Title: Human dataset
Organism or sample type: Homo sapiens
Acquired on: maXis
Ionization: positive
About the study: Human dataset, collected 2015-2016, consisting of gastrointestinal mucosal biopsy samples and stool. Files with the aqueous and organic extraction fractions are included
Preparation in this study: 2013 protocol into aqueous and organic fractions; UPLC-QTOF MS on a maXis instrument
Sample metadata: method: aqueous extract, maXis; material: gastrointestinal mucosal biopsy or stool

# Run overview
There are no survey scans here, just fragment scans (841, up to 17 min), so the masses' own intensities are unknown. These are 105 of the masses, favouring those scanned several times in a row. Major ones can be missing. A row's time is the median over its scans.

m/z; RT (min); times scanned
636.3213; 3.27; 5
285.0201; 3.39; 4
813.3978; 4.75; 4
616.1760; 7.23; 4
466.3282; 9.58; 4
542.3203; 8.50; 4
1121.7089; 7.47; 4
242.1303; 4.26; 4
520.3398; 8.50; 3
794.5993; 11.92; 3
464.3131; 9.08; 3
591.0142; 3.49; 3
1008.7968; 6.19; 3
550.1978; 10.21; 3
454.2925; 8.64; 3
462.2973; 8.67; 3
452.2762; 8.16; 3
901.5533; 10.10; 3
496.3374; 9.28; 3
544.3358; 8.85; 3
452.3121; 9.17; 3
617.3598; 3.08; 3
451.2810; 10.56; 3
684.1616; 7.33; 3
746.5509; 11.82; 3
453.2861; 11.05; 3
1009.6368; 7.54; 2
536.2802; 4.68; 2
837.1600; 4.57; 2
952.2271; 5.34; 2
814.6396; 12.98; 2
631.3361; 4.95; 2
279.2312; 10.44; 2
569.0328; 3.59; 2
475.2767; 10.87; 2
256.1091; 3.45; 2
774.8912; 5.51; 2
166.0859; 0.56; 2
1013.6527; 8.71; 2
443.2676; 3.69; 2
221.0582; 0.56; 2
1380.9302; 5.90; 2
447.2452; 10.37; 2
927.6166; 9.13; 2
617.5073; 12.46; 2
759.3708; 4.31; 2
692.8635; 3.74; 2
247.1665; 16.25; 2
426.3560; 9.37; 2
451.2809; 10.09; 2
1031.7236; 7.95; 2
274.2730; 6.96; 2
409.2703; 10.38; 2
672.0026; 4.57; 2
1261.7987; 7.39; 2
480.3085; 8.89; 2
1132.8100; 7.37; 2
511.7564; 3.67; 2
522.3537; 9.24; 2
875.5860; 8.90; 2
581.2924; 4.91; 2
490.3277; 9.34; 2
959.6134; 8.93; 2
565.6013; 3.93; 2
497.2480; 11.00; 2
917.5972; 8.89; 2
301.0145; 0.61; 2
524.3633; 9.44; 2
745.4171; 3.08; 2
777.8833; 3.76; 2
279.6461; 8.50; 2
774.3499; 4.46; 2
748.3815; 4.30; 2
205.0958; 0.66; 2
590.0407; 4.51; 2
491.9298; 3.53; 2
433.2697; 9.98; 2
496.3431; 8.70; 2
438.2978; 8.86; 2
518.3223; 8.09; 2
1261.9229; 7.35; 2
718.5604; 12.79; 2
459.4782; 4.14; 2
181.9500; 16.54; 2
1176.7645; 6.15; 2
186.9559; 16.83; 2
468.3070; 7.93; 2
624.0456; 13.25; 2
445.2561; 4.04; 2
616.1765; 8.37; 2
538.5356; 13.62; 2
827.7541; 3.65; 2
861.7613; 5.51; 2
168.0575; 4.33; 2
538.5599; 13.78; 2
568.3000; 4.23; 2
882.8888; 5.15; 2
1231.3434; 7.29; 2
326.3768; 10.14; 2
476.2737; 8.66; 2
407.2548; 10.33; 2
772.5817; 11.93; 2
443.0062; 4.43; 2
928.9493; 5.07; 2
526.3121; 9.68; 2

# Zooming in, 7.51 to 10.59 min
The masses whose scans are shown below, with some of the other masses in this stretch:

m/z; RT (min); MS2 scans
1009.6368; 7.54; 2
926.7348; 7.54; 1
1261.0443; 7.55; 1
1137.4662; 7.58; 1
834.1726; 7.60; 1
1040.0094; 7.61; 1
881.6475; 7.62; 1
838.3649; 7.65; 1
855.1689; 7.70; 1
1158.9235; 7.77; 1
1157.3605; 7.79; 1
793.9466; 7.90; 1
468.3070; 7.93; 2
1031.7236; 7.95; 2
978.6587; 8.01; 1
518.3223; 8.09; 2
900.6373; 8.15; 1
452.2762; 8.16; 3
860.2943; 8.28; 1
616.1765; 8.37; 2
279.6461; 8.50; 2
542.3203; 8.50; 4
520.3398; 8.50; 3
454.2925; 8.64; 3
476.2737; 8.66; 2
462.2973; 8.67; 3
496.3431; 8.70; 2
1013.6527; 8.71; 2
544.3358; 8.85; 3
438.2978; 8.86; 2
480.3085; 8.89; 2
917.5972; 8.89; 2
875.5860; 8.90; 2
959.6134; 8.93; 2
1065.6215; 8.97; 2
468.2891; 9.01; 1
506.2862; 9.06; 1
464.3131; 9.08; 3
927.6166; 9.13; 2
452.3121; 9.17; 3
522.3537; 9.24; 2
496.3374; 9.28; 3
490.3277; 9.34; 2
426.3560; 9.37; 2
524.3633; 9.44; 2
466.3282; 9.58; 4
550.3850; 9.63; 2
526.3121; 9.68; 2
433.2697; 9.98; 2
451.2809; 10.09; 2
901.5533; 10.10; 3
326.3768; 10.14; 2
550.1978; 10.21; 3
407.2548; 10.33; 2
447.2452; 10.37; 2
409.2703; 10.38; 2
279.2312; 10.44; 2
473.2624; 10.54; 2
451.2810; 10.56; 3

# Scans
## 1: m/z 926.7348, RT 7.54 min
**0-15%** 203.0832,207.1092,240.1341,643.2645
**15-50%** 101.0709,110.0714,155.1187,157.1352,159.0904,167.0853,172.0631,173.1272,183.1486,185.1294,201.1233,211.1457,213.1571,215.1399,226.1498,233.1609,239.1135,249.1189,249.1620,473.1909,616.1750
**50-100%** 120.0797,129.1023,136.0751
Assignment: Fragments with one fitting formula: 155.1187 C8H15N2O+, 101.0709 C4H9N2O+. Formula: undetermined. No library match.

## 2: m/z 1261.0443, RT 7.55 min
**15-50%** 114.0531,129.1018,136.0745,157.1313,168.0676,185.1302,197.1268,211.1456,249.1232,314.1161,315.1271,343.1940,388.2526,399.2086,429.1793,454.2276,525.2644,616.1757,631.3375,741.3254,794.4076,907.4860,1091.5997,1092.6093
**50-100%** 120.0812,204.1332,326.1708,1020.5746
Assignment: Formula: undetermined. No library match.

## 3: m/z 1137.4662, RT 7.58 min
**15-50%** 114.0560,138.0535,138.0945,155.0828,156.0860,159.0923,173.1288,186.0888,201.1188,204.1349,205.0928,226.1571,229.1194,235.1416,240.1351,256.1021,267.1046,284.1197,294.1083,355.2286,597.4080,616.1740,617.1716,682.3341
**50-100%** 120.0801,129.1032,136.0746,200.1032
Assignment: Fragments with one fitting formula: 114.0560 C5H8NO2+. Formula: undetermined. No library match.

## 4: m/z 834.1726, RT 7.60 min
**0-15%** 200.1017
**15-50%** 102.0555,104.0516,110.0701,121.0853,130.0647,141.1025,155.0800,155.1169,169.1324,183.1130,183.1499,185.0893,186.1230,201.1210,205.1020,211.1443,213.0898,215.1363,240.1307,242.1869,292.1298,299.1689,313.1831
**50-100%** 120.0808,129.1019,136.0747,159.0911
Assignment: Fragments with one fitting formula: 159.0911 C10H11N2+, 130.0647 C9H8N+, 102.0555 C4H8NO2+. Possible markers: 159.0911 (tryptophan immonium), 130.0647 (indole methylene). Formula: undetermined. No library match.

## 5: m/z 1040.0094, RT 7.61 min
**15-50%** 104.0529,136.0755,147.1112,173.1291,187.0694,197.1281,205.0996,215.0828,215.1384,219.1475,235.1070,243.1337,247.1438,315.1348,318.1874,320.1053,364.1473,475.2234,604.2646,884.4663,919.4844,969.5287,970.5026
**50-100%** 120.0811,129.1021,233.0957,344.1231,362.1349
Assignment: Fragments with one fitting formula: 147.1112 C6H15N2O2+. Formula: undetermined. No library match.

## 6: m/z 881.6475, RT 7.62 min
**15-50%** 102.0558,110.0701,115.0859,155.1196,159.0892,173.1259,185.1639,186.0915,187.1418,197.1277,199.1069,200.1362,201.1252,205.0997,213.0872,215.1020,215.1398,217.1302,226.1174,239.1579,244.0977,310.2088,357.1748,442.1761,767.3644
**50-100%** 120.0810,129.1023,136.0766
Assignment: Fragments with one fitting formula: 136.0766 C8H10NO+, 115.0859 C5H11N2O+, 102.0558 C4H8NO2+. Possible markers: 136.0766 (tyrosine immonium). Formula: undetermined. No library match.

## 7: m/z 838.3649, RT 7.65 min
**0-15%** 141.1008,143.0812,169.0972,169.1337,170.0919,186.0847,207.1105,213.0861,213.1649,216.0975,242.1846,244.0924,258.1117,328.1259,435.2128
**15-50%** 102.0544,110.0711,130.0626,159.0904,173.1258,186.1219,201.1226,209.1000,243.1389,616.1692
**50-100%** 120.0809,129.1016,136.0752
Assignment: Fragments with one fitting formula: 102.0544 C4H8NO2+. Formula: undetermined. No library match.

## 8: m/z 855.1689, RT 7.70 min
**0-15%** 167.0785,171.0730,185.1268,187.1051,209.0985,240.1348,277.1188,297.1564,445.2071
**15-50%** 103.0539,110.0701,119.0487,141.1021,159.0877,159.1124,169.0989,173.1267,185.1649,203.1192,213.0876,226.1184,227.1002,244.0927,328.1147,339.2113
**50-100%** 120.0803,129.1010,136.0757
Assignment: Fragments with one fitting formula: 103.0539 C8H7+. Formula: undetermined. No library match.

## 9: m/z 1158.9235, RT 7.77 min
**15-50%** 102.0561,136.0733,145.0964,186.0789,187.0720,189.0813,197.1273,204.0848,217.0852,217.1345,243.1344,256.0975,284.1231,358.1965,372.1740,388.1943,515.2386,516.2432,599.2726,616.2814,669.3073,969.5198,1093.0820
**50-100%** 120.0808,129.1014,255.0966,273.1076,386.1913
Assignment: Fragments with one fitting formula: 145.0964 C6H13N2O2+, 102.0561 C4H8NO2+. Formula: undetermined. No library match.

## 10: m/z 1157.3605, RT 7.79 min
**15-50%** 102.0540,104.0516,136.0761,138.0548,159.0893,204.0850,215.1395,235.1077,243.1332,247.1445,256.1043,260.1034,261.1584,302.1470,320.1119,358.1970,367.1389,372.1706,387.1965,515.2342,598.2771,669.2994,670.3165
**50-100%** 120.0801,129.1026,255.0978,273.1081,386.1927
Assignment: Fragments with one fitting formula: 102.0540 C4H8NO2+. Formula: undetermined. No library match.

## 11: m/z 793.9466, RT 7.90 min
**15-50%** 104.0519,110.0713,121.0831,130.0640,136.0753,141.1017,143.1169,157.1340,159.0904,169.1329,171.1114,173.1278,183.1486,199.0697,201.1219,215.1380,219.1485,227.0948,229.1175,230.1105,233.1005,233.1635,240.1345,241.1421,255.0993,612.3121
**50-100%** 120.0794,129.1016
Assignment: Formula: undetermined. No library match.

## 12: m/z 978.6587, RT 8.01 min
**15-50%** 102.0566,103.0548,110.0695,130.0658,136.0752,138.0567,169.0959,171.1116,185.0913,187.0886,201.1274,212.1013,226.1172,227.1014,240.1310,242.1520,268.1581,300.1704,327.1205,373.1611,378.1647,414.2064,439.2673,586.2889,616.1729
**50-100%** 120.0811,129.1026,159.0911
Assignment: Fragments with one fitting formula: 159.0911 C10H11N2+, 130.0658 C9H8N+, 103.0548 C8H7+. Possible markers: 159.0911 (tryptophan immonium), 130.0658 (indole methylene). Formula: undetermined. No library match.

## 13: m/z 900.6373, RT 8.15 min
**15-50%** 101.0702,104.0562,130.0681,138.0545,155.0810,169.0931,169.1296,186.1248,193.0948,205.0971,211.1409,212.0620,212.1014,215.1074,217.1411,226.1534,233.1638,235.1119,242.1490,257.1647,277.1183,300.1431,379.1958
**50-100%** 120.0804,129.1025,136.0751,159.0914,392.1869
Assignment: Fragments with one fitting formula: 101.0702 C4H9N2O+. Formula: undetermined. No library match.

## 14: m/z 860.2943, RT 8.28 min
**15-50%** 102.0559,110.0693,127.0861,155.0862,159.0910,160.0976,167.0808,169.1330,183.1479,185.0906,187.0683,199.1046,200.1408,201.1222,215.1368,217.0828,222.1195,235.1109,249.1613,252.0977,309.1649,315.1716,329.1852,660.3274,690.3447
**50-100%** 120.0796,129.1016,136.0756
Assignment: Fragments with one fitting formula: 155.0862 C12H11+, 102.0559 C4H8NO2+. Formula: undetermined. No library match.

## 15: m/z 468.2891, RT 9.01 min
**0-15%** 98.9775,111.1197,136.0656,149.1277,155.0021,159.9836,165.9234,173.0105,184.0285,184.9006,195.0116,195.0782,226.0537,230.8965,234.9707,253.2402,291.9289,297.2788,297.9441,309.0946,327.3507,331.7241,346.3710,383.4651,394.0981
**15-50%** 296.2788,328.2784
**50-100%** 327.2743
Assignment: Fragments with one fitting formula: 149.1277 C6H17N2O2+. Candidate ion formulas, none certain: C22H47NO5PS+, score 0.11. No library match.

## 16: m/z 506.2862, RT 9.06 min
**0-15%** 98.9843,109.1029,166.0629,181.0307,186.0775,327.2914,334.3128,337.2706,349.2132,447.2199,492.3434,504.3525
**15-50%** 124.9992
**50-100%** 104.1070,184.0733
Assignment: Ion formula probably C24H45NO8P+. Another ion of the same compound would help confirm this.
Peak formulas, by exact mass: 98.9843 H4O4P+; 104.1070 C5H14NO+; 124.9992 C2H6O4P+; 166.0629 C5H13NO3P+; 184.0733 C5H15NO4P+; 334.3128 C22H40NO+; 337.2706 C21H37O3+; 349.2132 C17H34O5P+

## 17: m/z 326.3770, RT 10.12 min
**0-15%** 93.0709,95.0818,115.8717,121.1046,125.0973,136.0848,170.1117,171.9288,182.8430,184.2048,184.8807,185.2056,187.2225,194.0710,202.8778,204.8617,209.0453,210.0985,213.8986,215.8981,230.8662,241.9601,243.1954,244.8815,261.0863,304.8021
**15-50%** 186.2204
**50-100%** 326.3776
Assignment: [M]+ of C22H48N; a weak lead is Didecyl-dimethylammonium, CCCCCCCCCC[N+](C)(C)CCCCCCCCCC or something close to it. Class: Organonitrogen compounds.
Peak formulas, by exact mass: 184.2048 C12H26N+; 186.2204 C12H28N+; 326.3776 precursor

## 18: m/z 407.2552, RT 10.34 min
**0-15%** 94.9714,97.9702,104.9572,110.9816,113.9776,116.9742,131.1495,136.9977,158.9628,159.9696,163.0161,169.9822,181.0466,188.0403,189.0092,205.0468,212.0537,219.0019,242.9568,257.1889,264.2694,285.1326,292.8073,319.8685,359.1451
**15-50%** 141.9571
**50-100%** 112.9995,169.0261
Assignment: Ion formula probably C20H40O6P+. This scan alone may not settle the call.
Peak formulas, by exact mass: 112.9995 CH6O4P+; 116.9742 C3H2O3P+; 163.0161 C5H8O4P+; 169.0261 C4H10O5P+; 257.1889 C18H25O+
Possible structures (probability): CCCCCCCCCCCCCCCC(=O)OCC1COP(=O)(OC)O1 as [M+H]+ (in silico) 10%; CCCCCCCCCCCCCCCC(=O)OCC(O)COP(=O)(O)OC as [M+H-H2O]+ 5%; none of these 85%

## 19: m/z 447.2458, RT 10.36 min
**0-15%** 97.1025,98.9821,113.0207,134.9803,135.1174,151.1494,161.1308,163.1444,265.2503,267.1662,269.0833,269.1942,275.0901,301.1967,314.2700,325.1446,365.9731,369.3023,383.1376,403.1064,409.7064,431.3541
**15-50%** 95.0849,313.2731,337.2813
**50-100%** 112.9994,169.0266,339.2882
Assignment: Ion C20H41NaO7P+, likely [M+Na]+ of C20H41O7P; structure open. Another ion of the same compound would help confirm this.
Peak formulas, by exact mass: 95.0849 C7H11+; 113.0207 C3H6NaO3+; 134.9803 CH5NaO4P+; 135.1174 C10H15+; 313.2731 C19H37O3+; 339.2882 C19H40NaO3+

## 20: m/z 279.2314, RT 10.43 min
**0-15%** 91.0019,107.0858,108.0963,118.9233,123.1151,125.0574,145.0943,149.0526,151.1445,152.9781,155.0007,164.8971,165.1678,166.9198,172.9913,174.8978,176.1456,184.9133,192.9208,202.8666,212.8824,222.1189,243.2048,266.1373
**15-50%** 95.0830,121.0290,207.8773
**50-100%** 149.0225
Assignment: Ion formula probably C18H31O2+. Much of the strong signal is not assigned to this ion.

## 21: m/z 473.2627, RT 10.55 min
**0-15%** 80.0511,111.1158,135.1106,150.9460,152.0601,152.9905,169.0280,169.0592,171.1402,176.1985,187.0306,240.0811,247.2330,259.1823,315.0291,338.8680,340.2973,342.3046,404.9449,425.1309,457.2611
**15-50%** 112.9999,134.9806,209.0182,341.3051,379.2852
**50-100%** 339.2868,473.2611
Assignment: Ion formula probably C22H43NaO7P+. This scan alone may not settle the call.

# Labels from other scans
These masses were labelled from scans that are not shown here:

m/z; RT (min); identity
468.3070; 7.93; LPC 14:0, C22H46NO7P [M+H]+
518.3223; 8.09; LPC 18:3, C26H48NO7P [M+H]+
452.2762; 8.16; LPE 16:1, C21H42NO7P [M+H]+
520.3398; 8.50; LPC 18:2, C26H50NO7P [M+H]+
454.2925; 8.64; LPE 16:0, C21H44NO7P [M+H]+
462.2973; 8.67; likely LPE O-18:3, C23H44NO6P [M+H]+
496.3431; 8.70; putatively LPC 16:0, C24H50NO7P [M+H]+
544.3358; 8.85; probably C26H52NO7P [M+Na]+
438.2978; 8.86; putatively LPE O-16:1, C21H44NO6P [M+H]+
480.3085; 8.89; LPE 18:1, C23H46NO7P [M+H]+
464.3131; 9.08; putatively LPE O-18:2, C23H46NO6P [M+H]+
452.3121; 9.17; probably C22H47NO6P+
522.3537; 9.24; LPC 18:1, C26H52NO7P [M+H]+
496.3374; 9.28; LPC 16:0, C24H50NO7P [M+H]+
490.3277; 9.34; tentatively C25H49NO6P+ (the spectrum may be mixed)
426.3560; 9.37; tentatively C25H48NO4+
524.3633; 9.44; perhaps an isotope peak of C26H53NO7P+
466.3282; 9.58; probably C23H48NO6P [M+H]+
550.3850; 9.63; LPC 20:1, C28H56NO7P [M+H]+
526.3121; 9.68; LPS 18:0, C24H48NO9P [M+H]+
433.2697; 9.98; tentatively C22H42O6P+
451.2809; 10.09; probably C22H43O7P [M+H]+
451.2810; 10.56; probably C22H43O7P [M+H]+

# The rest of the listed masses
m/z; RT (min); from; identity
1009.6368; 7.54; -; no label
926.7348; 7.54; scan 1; no label
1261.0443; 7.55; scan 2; no label
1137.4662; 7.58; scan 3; no label
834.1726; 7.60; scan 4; no label
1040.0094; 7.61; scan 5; no label
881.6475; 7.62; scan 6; no label
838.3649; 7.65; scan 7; no label
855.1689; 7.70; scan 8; no label
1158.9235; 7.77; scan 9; no label
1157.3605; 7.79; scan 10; no label
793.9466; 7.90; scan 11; no label
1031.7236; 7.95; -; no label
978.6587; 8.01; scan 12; no label
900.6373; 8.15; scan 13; no label
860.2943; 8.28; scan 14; no label
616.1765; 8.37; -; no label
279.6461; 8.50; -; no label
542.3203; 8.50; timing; probably [M+Na]+ of the molecule that gives 520.3398 (LPC 18:2)
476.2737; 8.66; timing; probably [M+Na]+ of the molecule that gives 454.2925 (LPE 16:0)
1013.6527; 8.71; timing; probably [2M+Na]+ of the molecule that gives 496.3431 (putatively LPC 16:0)
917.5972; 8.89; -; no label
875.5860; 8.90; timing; probably [2M+H]+ of the molecule that gives 438.2978 (putatively LPE O-16:1)
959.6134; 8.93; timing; probably [2M+H]+ of the molecule that gives 480.3085 (LPE 18:1)
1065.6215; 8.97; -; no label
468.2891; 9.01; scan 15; no label
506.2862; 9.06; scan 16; tentatively C24H45NO8P+
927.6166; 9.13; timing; probably [2M+H]+ of the molecule that gives 464.3131 (putatively LPE O-18:2)
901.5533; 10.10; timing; probably [2M+H]+ of the molecule that gives 451.2809 (C22H43O7P)
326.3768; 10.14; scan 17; tentatively Didecyl-dimethylammonium or an isomer, C22H48N [M]+, usually a lab contaminant
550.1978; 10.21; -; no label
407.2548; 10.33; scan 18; tentatively C20H40O6P+
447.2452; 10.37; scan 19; probably C20H41O7P [M+Na]+
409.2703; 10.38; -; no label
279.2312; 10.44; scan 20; tentatively C18H31O2+ (the spectrum may be mixed)
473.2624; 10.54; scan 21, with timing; probably [M+Na]+ of the molecule that gives 451.2810 (C22H43O7P)

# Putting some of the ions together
- At 8.50 min, 2 masses probably come from one molecule, LPC 18:2 (C26H50NO7P): 520.3398 [M+H]+ and 542.3203 [M+Na]+.
- At 8.64 min, 2 masses probably come from one molecule, LPE 16:0 (C21H44NO7P): 454.2925 [M+H]+ and 476.2737 [M+Na]+.
- At 8.70 min, 2 masses probably come from one molecule, putatively LPC 16:0 (C24H50NO7P): 496.3431 [M+H]+ and 1013.6527 [2M+Na]+.
- At 8.86 min, 2 masses probably come from one molecule, putatively LPE O-16:1 (C21H44NO6P): 438.2978 [M+H]+ and 875.5860 [2M+H]+.
- At 8.89 min, 2 masses probably come from one molecule, LPE 18:1 (C23H46NO7P): 480.3085 [M+H]+ and 959.6134 [2M+H]+.
- At 9.08 min, 2 masses probably come from one molecule, putatively LPE O-18:2 (C23H46NO6P): 464.3131 [M+H]+ and 927.6166 [2M+H]+.
- At 10.09 min, 2 masses probably come from one molecule, C22H43O7P: 451.2809 [M+H]+ and 901.5533 [2M+H]+.
- At 10.56 min, 2 masses probably come from one molecule, C22H43O7P: 451.2810 [M+H]+ and 473.2624 [M+Na]+.